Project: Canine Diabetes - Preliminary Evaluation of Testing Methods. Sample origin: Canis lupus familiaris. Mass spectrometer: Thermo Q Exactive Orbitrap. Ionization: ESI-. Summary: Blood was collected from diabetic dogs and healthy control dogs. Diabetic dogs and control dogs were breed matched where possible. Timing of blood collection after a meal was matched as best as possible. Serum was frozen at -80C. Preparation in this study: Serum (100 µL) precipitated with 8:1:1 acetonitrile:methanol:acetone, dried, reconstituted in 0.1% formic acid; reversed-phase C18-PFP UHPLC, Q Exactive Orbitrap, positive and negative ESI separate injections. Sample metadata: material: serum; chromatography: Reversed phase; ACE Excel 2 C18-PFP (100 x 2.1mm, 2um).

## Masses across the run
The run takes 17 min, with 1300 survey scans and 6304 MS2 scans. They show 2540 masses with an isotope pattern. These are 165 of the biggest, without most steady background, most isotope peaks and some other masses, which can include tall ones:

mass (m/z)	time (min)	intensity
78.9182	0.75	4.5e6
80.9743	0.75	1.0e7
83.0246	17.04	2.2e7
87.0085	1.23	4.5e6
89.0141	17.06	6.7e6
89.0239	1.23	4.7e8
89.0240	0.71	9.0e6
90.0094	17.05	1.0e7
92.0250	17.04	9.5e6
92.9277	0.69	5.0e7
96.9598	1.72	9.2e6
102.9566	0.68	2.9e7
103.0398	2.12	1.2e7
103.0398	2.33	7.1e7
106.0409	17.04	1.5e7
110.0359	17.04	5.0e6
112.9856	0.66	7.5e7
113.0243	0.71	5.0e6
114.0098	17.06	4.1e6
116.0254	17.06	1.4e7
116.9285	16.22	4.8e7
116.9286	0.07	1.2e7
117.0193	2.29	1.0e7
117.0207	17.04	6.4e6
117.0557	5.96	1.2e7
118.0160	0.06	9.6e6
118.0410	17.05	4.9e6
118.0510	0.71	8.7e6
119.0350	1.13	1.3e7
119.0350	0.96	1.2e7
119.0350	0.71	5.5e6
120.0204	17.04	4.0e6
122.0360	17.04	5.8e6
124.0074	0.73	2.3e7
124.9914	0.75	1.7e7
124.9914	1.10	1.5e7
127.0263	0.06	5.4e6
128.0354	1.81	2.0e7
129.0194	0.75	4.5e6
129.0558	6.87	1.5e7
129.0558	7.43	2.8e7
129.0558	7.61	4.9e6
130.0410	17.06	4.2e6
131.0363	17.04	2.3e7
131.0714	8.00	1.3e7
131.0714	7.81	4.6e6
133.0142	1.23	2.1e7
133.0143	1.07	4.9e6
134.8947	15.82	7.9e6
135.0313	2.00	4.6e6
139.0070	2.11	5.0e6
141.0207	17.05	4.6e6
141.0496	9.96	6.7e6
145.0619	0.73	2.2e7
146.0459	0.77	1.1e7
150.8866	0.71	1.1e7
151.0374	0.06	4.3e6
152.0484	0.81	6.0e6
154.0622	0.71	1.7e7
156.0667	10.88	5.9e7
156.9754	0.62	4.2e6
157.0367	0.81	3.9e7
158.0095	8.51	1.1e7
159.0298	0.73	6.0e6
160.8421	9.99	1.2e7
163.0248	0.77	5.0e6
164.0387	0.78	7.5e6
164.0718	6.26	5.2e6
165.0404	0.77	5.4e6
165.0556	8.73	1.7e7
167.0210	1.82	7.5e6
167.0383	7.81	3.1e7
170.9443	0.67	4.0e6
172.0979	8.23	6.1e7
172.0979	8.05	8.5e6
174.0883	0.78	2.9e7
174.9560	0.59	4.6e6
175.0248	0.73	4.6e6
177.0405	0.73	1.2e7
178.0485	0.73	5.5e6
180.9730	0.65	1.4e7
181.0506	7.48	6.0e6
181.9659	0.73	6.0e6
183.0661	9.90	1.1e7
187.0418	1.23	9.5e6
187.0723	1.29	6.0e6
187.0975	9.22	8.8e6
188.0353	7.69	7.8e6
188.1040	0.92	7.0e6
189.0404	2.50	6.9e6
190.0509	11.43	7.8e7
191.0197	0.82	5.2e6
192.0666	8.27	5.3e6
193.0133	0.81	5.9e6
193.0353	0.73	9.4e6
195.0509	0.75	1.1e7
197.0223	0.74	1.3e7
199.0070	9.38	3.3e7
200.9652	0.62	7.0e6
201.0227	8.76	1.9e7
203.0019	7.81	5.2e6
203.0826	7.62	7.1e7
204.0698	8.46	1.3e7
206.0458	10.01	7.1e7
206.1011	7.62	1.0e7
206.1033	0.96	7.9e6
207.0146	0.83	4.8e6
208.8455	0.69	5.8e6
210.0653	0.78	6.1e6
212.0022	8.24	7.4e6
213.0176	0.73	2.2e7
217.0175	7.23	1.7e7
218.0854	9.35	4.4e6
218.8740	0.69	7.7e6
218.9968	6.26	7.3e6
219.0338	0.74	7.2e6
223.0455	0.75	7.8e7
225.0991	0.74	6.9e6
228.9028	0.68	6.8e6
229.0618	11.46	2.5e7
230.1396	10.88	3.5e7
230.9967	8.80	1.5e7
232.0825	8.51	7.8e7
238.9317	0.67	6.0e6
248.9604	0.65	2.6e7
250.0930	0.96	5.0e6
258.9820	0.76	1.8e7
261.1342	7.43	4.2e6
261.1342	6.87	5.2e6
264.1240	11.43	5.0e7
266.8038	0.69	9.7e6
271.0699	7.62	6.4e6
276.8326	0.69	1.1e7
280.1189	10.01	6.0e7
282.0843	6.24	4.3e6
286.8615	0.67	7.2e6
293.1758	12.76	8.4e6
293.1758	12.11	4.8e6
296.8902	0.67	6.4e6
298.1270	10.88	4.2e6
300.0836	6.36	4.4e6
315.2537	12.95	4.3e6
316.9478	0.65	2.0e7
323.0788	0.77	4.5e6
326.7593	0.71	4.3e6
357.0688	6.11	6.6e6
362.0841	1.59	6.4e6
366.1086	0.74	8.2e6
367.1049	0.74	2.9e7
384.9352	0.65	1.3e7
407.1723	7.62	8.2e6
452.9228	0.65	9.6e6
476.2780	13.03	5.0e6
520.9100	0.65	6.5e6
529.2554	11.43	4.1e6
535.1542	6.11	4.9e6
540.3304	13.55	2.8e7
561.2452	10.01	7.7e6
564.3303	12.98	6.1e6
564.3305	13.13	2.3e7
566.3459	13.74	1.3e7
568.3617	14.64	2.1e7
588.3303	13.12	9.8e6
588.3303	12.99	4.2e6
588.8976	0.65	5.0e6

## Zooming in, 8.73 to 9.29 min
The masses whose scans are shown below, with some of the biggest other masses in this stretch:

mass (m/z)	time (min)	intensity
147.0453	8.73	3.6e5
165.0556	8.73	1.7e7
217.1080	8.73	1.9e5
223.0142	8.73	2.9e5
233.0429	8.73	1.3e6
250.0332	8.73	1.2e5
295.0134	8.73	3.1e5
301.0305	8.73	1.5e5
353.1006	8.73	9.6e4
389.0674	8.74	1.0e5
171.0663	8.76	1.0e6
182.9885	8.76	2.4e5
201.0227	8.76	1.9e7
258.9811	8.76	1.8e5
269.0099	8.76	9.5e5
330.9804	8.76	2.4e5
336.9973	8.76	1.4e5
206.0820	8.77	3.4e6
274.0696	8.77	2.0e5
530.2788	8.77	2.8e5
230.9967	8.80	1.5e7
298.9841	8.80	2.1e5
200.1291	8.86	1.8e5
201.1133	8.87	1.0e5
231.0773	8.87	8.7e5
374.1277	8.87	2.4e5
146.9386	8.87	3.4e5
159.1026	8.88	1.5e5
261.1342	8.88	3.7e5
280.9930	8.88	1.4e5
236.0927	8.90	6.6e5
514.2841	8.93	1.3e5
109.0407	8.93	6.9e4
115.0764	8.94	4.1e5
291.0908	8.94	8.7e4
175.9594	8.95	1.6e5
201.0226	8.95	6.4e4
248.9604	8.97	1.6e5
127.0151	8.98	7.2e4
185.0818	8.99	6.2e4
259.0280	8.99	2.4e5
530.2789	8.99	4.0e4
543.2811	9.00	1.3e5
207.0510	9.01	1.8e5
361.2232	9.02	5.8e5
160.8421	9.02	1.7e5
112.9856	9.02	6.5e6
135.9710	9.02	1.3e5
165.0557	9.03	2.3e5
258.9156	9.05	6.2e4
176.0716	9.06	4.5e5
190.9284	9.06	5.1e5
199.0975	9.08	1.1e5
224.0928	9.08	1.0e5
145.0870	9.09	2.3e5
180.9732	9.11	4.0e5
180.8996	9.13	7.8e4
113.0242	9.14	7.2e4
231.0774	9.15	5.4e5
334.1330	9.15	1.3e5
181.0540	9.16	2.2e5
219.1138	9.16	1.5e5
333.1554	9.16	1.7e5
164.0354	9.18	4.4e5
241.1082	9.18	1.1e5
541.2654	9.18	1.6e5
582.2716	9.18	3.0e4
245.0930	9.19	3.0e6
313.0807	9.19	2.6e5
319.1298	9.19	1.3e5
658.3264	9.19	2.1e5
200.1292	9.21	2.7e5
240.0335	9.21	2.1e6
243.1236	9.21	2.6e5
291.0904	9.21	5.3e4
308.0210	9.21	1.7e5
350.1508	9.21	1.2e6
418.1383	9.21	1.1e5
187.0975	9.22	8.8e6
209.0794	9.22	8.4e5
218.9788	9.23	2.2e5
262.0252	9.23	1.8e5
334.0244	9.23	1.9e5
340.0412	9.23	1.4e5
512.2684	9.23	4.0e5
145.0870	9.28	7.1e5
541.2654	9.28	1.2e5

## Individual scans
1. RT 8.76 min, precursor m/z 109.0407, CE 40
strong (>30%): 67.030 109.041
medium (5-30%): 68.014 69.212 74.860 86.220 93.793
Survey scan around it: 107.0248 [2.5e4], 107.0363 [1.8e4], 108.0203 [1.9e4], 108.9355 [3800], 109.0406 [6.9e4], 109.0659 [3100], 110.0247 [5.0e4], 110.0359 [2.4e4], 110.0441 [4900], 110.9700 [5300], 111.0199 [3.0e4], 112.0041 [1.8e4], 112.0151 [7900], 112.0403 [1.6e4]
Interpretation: C5H5N2O-; most likely C5H6N2O as [M-H]-. No structure assigned. Confidence 0.98.
Annotated peaks: 67.030 = C3H3N2- (C2H2O lost); 68.014 = C3H2NO- (C2H3N lost); 109.041 = C5H5N2O- precursor

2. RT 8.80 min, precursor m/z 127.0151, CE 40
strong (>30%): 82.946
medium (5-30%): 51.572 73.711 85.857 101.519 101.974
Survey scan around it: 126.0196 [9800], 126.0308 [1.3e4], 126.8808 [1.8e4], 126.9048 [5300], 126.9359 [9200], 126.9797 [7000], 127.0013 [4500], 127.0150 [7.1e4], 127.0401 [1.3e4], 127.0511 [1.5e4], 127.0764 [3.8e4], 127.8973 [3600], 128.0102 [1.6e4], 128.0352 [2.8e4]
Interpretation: Reads as inorganic or metal-containing ion. A better scan would help confirm this. Confidence 0.78. The spectrum may be mixed.

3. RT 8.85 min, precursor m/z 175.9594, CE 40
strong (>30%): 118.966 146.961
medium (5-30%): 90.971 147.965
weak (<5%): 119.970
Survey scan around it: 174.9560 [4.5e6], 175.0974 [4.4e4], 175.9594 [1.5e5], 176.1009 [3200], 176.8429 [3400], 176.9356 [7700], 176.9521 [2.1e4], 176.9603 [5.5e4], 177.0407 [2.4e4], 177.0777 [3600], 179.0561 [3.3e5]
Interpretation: Reads as inorganic or metal-containing ion. Confidence 0.80.

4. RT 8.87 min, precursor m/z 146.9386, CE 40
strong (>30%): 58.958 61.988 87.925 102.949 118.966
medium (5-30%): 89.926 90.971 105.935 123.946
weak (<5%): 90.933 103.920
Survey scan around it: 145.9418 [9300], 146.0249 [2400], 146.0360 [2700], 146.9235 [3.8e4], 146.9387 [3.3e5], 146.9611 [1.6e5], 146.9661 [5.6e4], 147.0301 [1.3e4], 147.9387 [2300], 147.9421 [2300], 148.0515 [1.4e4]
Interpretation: Reads as inorganic or metal-containing ion. Confidence 0.80.

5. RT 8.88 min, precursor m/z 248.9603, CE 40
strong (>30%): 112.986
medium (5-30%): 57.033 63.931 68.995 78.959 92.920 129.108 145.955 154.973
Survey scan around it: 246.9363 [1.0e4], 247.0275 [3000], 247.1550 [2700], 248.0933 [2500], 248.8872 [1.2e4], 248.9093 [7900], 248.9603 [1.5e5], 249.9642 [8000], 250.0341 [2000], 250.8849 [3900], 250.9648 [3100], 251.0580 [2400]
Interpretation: Reads as inorganic or metal-containing ion. Confidence 0.80.

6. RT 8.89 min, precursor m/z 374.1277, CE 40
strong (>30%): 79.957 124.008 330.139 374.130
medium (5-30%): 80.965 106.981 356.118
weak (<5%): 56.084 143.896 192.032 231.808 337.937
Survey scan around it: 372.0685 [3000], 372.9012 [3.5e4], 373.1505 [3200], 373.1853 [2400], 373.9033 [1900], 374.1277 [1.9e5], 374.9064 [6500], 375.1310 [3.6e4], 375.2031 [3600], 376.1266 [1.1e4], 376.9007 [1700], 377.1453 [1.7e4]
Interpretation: C16H24NO7S-; most likely C16H25NO7S as [M-H]-. No structure assigned. Confidence 0.97. Class: Fatty Acyls.
Annotated peaks: 80.965 = HO3S-; 106.981 = C2H3O3S-; 124.008 = C2H6NO3S-; 330.139 = C15H24NO5S- (CO2 lost); 356.118 = C16H22NO6S- (H2O lost); 374.130 = C16H24NO7S- precursor

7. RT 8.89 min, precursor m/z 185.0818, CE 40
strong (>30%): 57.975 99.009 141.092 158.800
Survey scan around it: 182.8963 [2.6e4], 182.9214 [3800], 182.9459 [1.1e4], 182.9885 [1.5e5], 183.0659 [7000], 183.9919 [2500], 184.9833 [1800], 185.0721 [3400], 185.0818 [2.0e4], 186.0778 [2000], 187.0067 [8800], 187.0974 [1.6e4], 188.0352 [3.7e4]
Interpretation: The ion is C9H13O4-. Confidence 0.98.
Annotated peaks: 99.009 = C4H3O3- (C5H10O lost); 141.092 = C8H13O2- (CO2 lost)

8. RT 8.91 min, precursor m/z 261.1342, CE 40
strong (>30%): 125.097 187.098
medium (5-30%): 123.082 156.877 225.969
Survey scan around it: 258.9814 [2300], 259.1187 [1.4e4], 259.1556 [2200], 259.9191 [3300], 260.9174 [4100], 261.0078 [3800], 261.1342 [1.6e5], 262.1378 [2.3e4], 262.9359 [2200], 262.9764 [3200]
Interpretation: The ion is C12H21O6-. Confidence 1.00. Class: Hydroxy acids and derivatives.
Annotated peaks: 123.082 = C8H11O-; 125.097 = C8H13O-; 187.098 = C9H15O4- (C3H6O2 lost)

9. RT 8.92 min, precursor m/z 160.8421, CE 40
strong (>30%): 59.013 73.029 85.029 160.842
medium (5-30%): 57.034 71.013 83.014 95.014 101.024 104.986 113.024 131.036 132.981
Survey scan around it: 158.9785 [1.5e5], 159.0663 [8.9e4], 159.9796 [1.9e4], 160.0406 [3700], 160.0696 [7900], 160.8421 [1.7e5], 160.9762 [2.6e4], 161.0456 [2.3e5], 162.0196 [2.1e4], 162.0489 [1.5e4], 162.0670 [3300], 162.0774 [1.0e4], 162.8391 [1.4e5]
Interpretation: Unassigned. The spectrum may be mixed.

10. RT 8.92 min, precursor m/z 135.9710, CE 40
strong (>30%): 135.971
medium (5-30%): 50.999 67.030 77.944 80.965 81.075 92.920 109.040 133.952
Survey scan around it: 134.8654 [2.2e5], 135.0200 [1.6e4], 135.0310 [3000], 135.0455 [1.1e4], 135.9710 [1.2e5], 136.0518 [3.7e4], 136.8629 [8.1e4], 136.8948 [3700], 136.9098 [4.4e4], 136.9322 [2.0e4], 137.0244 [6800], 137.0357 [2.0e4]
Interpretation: Best ion formula, uncertain: C2H2NO4S-.

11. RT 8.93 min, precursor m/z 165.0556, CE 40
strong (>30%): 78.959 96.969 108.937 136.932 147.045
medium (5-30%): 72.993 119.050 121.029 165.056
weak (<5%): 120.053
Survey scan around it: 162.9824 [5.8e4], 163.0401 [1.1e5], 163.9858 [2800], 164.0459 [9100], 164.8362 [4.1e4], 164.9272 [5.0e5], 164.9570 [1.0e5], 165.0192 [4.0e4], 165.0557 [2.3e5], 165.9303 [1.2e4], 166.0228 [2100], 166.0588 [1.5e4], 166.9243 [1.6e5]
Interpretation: The ion is C9H9O3-. A better scan would help confirm this. Much of the strong signal is not assigned to this ion. The spectrum may be mixed.

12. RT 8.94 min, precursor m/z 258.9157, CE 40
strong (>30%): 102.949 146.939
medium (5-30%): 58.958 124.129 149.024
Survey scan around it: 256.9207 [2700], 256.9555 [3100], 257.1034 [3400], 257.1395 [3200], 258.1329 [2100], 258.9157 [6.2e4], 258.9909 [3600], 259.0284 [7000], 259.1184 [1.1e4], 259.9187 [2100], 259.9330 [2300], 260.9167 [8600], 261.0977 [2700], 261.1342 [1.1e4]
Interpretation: Reads as inorganic or metal-containing ion. Confidence 0.80.

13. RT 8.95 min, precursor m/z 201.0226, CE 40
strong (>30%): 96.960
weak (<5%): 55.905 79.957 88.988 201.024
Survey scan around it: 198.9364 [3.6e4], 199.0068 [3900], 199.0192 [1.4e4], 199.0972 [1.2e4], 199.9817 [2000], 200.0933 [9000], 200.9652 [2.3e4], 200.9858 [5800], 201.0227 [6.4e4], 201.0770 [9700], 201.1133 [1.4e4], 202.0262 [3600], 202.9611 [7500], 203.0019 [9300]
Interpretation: The ion is C8H9O4S-. Confidence 0.99.
Annotated peaks: 96.960 = HO4S-; 201.024 = C8H9O4S- precursor

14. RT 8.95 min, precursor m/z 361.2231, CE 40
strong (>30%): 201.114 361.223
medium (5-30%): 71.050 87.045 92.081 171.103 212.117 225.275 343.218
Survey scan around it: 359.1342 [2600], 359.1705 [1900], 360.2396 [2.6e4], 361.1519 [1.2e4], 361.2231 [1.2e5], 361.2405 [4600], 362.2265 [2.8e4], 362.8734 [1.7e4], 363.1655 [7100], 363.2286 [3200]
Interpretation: The ion is C18H33O7-. Confidence 0.97.
Annotated peaks: 71.050 = C4H7O-; 87.045 = C4H7O2-; 171.103 = C9H15O3-; 201.114 = C10H17O4-; 361.223 = C18H33O7- precursor

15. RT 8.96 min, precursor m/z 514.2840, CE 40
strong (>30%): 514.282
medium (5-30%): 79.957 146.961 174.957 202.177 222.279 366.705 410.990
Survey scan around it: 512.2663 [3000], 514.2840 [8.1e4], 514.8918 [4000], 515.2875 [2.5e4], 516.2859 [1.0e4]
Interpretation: Best ion formula, uncertain: C26H44NO7S-. A better scan would help confirm this.

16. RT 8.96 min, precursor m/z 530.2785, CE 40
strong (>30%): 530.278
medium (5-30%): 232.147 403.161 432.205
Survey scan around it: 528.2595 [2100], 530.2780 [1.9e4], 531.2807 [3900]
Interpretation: C26H44NO8S-; most likely C26H45NO8S as [M-H]-. No structure assigned. Confidence 0.91. Class: Steroids and steroid derivatives. A better scan would help confirm this.
Chance of each structure for C26H45NO8S [M-H]-: CC(CCC(=O)NCCS(=O)(=O)O)C1CCC2C3C(O)CC4C(O)C(O)CCC4(C)C3CC(O)C12C (0.10); CC(CC(O)C(=O)NCCS(=O)(=O)O)C1CC(O)C2C3C(O)CC4CC(O)CCC4(C)C3CCC12C (0.03); CC(CCC(=O)NCCS(=O)(=O)O)C1CCC2(O)C3C(O)CC4CC(O)CC(O)C4(C)C3CCC12C (0.03); CC(CCC(=O)NCCS(=O)(=O)O)C1CCC2C3C(O)C(O)C4CC(O)CCC4(C)C3CC(O)C12C (in silico) (0.03); none of these (0.81)
Annotated peaks: 232.147 = C15H20O2-•; 432.205 = C20H34NO7S- (C6H10O lost); 530.278 = C26H44NO8S- precursor

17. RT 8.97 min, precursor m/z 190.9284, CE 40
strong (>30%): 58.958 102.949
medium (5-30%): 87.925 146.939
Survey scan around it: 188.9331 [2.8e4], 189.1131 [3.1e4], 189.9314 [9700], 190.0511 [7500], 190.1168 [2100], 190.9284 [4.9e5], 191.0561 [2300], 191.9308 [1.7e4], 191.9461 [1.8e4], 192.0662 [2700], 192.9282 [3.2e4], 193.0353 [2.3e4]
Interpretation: Reads as inorganic or metal-containing ion. Confidence 0.80.

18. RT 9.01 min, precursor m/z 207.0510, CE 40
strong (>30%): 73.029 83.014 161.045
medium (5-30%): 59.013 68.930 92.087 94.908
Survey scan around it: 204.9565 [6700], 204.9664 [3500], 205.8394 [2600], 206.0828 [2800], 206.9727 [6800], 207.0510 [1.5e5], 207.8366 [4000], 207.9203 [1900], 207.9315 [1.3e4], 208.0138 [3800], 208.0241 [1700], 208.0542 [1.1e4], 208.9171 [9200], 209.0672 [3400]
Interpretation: The ion is C7H11O7-. Confidence 1.00.
Annotated peaks: 59.013 = C2H3O2-; 73.029 = C3H5O2-; 83.014 = C4H3O2-; 161.045 = C6H9O5- (CH2O2 lost)

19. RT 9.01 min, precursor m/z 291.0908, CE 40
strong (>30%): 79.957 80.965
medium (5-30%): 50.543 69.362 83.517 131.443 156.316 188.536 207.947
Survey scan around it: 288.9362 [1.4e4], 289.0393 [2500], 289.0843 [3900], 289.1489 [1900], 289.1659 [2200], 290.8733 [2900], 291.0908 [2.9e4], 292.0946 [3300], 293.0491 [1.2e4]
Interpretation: C12H19O6S-; most likely C12H20O6S as [M-H]-. No structure assigned. Confidence 0.71.
Chance of each structure for C10H16O4S [M+CH3COO]-: Camphorsulfonic acid, CC1(C)C2CCC1(CS(=O)(=O)O)C(=O)C2 (0.11); none of these (0.89)
Annotated peaks: 80.965 = HO3S-

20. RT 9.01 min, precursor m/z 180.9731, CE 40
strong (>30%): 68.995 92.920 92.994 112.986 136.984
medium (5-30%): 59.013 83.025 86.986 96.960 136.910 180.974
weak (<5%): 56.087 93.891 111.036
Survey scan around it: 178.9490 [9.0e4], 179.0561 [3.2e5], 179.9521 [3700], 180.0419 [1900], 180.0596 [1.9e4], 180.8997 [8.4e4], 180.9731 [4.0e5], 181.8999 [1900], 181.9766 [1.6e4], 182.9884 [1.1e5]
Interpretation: Best ion formula, uncertain: C3HF3NaO4-. Another ion of the same compound would help confirm this. Confidence 0.87.
Annotated peaks: 68.995 = CF3-; 86.986 = CHFNaO2- (C2F2O2 lost); 112.986 = C2F3O2- (CHNaO2 lost); 136.984 = C2HF3NaO2- (CO2 lost); 180.974 = C3HF3NaO4- precursor

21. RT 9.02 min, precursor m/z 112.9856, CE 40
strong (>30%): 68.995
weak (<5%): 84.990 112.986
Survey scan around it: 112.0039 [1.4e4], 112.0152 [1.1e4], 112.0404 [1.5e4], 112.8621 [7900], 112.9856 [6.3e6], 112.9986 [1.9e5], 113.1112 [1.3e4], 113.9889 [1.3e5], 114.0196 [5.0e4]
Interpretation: The ion is C2F3O2-. Confidence 0.97. Class: Carboxylic acids and derivatives. Possibly formed in the source.
Annotated peaks: 68.995 = CF3- (CO2 lost); 112.986 = C2F3O2- precursor

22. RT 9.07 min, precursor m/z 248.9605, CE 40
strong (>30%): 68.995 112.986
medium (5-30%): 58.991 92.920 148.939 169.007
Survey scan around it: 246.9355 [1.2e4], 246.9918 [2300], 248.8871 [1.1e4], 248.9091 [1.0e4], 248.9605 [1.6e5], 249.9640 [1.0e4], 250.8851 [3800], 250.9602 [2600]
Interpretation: Reads as inorganic or metal-containing ion. Confidence 0.80.

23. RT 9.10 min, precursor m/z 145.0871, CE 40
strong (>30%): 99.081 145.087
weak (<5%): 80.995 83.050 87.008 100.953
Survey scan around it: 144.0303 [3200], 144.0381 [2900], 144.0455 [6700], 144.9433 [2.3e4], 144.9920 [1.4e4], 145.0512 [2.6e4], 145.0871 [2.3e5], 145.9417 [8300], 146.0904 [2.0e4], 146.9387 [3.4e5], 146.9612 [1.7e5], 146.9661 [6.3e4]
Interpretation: The ion is C7H13O3-. Confidence 1.00.
Annotated peaks: 83.050 = C5H7O- (C2H6O2 lost); 99.081 = C6H11O- (CH2O2 lost); 145.087 = C7H13O3- precursor

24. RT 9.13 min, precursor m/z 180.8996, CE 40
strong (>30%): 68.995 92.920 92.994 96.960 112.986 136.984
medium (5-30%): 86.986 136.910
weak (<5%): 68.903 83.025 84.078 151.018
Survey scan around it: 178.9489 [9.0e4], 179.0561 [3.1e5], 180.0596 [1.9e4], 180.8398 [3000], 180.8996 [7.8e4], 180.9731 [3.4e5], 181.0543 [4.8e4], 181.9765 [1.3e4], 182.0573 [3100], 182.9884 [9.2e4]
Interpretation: Reads as inorganic or metal-containing ion. Confidence 0.80. The spectrum may be mixed.

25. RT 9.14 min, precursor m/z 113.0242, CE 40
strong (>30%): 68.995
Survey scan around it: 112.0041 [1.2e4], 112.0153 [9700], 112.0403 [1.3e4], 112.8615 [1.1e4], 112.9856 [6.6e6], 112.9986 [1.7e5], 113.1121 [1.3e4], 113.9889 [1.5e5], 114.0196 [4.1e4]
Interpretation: C5H5O3-; most likely C5H6O3 as [M-H]-. No structure assigned. Much of the strong signal is not assigned to this ion. The spectrum may be mixed.

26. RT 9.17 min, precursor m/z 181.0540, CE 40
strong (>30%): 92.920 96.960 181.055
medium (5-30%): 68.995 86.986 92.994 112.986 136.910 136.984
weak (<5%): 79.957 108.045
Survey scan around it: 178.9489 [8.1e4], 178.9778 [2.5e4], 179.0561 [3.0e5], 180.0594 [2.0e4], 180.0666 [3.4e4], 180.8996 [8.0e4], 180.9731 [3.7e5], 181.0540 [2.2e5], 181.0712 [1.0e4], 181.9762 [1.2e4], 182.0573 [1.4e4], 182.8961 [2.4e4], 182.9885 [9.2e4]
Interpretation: C6H13O4S-; most likely C6H14O4S as [M-H]-. No structure assigned. The spectrum may be mixed.

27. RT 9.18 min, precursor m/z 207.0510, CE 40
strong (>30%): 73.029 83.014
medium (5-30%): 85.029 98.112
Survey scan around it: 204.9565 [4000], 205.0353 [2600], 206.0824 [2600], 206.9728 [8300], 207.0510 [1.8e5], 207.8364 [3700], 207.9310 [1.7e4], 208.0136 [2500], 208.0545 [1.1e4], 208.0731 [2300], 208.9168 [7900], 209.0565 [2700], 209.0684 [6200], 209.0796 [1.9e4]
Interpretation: The ion is C7H11O7-. Confidence 0.99.
Annotated peaks: 73.029 = C3H5O2-; 83.014 = C4H3O2-; 85.029 = C4H5O2-

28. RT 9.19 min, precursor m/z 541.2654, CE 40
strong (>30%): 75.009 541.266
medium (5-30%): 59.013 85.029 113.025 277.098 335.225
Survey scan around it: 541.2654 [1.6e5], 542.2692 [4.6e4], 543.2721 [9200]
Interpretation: C27H41O11-; most likely C27H42O11 as [M-H]-. No structure assigned. Confidence 0.93.
Chance of each structure for C27H42O11 [M-H]-: CC12CCC(O)CC1CCC1C2C(O)CC2(C)C1CCC2(O)C(=O)COC1OC(C(=O)O)C(O)C(O)C1O (0.21); none of these (0.79)
Annotated peaks: 59.013 = C2H3O2-; 75.009 = C2H3O3-; 85.029 = C4H5O2-; 113.025 = C5H5O3-; 541.266 = C27H41O11- precursor

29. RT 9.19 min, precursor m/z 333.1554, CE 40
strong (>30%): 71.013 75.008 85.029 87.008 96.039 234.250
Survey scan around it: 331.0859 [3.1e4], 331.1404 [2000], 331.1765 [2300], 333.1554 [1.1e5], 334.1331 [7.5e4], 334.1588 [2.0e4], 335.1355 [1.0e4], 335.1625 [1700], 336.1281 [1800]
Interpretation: Best ion formula, uncertain: C15H25O8-. Confidence 0.75.
Annotated peaks: 71.013 = C3H3O2-; 75.008 = C2H3O3-; 85.029 = C4H5O2-; 87.008 = C3H3O3-

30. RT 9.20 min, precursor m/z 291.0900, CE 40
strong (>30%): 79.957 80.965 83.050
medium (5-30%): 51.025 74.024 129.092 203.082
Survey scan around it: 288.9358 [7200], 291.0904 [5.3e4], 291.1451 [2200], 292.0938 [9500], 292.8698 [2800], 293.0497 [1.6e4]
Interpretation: C12H19O6S-; most likely C12H20O6S as [M-H]-. No structure assigned. Confidence 0.92.
Annotated peaks: 51.025 = C4H3-; 80.965 = HO3S-; 83.050 = C5H7O-; 129.092 = C7H13O2-

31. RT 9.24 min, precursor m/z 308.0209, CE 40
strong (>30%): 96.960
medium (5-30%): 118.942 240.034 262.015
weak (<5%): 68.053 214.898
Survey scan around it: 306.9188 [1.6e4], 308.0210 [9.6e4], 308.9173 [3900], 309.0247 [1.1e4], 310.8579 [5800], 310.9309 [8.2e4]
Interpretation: The ion is C11H11NNaO6S-. Another ion of the same compound would help confirm this. Confidence 0.93.
Annotated peaks: 96.960 = HO4S-; 240.034 = C10H10NO4S- (CHNaO2 lost); 262.015 = C10H9NNaO4S- (CH2O2 lost)

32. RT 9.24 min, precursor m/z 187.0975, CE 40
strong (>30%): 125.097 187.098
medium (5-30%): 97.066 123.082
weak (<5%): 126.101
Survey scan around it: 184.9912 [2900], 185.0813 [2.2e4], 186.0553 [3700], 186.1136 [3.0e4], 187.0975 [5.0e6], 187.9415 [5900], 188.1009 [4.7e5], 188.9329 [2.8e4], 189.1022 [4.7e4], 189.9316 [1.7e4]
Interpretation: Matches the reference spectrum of Azelaic acid. Formula C9H16O4, ion [M-H]-, structure C(CCCCCCC(=O)O)C(=O)O. In shorthand, FA 9:1;O2.
Annotated peaks: 97.066 = C6H9O- (C3H6O3 lost); 123.082 = C8H11O- (CH2O2 + H2O lost); 125.097 = C8H13O- (CH2O3 lost); 187.098 = C9H15O4- precursor

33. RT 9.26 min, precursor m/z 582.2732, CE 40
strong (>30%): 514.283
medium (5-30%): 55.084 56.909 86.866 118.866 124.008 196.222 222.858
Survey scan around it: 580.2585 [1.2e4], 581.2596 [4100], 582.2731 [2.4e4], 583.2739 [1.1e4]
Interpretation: Formula candidates: C29H44NO9S-, score 0.14.

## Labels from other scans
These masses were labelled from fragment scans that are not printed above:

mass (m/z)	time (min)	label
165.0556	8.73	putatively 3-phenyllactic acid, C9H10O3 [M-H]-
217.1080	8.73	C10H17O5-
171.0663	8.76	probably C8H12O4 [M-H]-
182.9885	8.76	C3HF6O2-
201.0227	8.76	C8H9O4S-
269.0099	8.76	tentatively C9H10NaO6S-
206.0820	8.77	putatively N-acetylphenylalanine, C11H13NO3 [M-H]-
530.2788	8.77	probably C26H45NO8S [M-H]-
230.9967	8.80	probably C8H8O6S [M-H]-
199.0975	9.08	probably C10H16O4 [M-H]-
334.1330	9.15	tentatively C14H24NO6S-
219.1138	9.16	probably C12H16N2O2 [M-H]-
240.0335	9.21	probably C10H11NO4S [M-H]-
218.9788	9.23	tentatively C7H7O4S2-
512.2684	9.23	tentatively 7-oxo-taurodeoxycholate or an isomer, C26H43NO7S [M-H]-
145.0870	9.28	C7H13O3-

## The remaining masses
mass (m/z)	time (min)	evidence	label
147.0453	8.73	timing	probably [M-H-H2O]- of the molecule that gives 165.0556 (putatively 3-phenyllactic acid)
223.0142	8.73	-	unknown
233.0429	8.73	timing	probably [M-H+HCOONa]- of the molecule that gives 165.0556 (putatively 3-phenyllactic acid)
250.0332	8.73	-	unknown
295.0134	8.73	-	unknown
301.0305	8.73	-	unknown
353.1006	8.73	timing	probably [2M+Na-2H]- of the molecule that gives 165.0556 (putatively 3-phenyllactic acid)
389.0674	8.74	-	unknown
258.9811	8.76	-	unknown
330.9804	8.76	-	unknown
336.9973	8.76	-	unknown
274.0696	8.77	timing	probably [M-H+HCOONa]- of the molecule that gives 206.0820 (putatively N-acetylphenylalanine)
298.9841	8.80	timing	probably [M-H+HCOONa]- of the molecule that gives 230.9967 (C8H8O6S)
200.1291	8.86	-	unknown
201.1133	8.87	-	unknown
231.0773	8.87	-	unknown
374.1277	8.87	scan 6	probably C16H25NO7S [M-H]-
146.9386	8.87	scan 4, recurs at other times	probably an inorganic or metal-containing ion (perhaps background, or a peak's tail)
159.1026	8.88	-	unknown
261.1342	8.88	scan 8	C12H21O6-
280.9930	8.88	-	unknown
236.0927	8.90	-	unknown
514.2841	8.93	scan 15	tentatively C26H44NO7S-
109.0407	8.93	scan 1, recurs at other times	probably C5H6N2O [M-H]- (perhaps background, or a peak's tail)
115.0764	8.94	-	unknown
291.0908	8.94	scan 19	probably C12H20O6S [M-H]-
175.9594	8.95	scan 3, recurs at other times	probably an inorganic or metal-containing ion (perhaps background, or a peak's tail)
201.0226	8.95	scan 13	C8H9O4S-
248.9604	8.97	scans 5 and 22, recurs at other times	probably an inorganic or metal-containing ion (perhaps background, or a peak's tail)
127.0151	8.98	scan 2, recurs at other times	probably an inorganic or metal-containing ion (perhaps background, or a peak's tail)
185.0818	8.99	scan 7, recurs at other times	C9H13O4- (perhaps background, or a peak's tail)
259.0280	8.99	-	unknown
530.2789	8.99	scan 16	probably C26H45NO8S [M-H]-
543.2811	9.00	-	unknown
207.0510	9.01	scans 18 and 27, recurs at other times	C7H11O7- (perhaps background, or a peak's tail)
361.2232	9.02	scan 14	C18H33O7-
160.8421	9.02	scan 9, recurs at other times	unknown (perhaps background, or a peak's tail)
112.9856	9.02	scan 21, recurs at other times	C2F3O2- (perhaps background, or a peak's tail)
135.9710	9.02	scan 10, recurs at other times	tentatively C2H2NO4S- (perhaps background, or a peak's tail)
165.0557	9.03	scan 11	probably C9H9O3- (the spectrum may be mixed)
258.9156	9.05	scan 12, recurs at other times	probably an inorganic or metal-containing ion (perhaps background, or a peak's tail)
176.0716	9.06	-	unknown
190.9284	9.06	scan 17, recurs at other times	probably an inorganic or metal-containing ion (perhaps background, or a peak's tail)
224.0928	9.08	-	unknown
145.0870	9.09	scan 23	C7H13O3-
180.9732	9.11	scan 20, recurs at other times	tentatively C3HF3NaO4- (perhaps background, or a peak's tail)
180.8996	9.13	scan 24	probably an inorganic or metal-containing ion
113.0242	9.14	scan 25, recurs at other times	probably C5H6O3 [M-H]- (the spectrum may be mixed) (perhaps background, or a peak's tail)
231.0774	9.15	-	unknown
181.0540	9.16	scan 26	probably C6H14O4S [M-H]- (the spectrum may be mixed)
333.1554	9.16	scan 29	tentatively C15H25O8-
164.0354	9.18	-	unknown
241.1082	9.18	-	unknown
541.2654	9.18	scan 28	probably C27H42O11 [M-H]-
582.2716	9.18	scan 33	unknown
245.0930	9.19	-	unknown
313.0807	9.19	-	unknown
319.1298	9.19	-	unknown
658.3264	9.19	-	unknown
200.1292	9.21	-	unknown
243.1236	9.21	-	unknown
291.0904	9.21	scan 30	probably C12H20O6S [M-H]-
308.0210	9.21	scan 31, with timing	probably [M-H+HCOONa]- of the molecule that gives 240.0335 (C10H11NO4S)
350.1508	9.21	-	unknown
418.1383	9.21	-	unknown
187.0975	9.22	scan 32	putatively Azelaic acid, C9H16O4 [M-H]-
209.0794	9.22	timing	probably [M+Na-2H]- of the molecule that gives 187.0975 (putatively Azelaic acid)
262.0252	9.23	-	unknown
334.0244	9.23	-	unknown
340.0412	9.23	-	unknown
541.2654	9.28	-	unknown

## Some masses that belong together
- At 8.73 min, 4 masses probably come from one molecule, putatively 3-phenyllactic acid (C9H10O3): 165.0556 [M-H]-, 233.0429 [M-H+HCOONa]-, 147.0453 [M-H-H2O]- and 353.1006 [2M+Na-2H]-.
- At 8.77 min, 2 masses probably come from one molecule, putatively N-acetylphenylalanine (C11H13NO3): 206.0820 [M-H]- and 274.0696 [M-H+HCOONa]-.
- At 8.80 min, 2 masses probably come from one molecule, C8H8O6S: 230.9967 [M-H]- and 298.9841 [M-H+HCOONa]-.
- At 9.21 min, 2 masses probably come from one molecule, C10H11NO4S: 240.0335 [M-H]- and 308.0210 [M-H+HCOONa]-.
- At 9.22 min, 2 masses probably come from one molecule, putatively Azelaic acid (C9H16O4): 187.0975 [M-H]- and 209.0794 [M+Na-2H]-.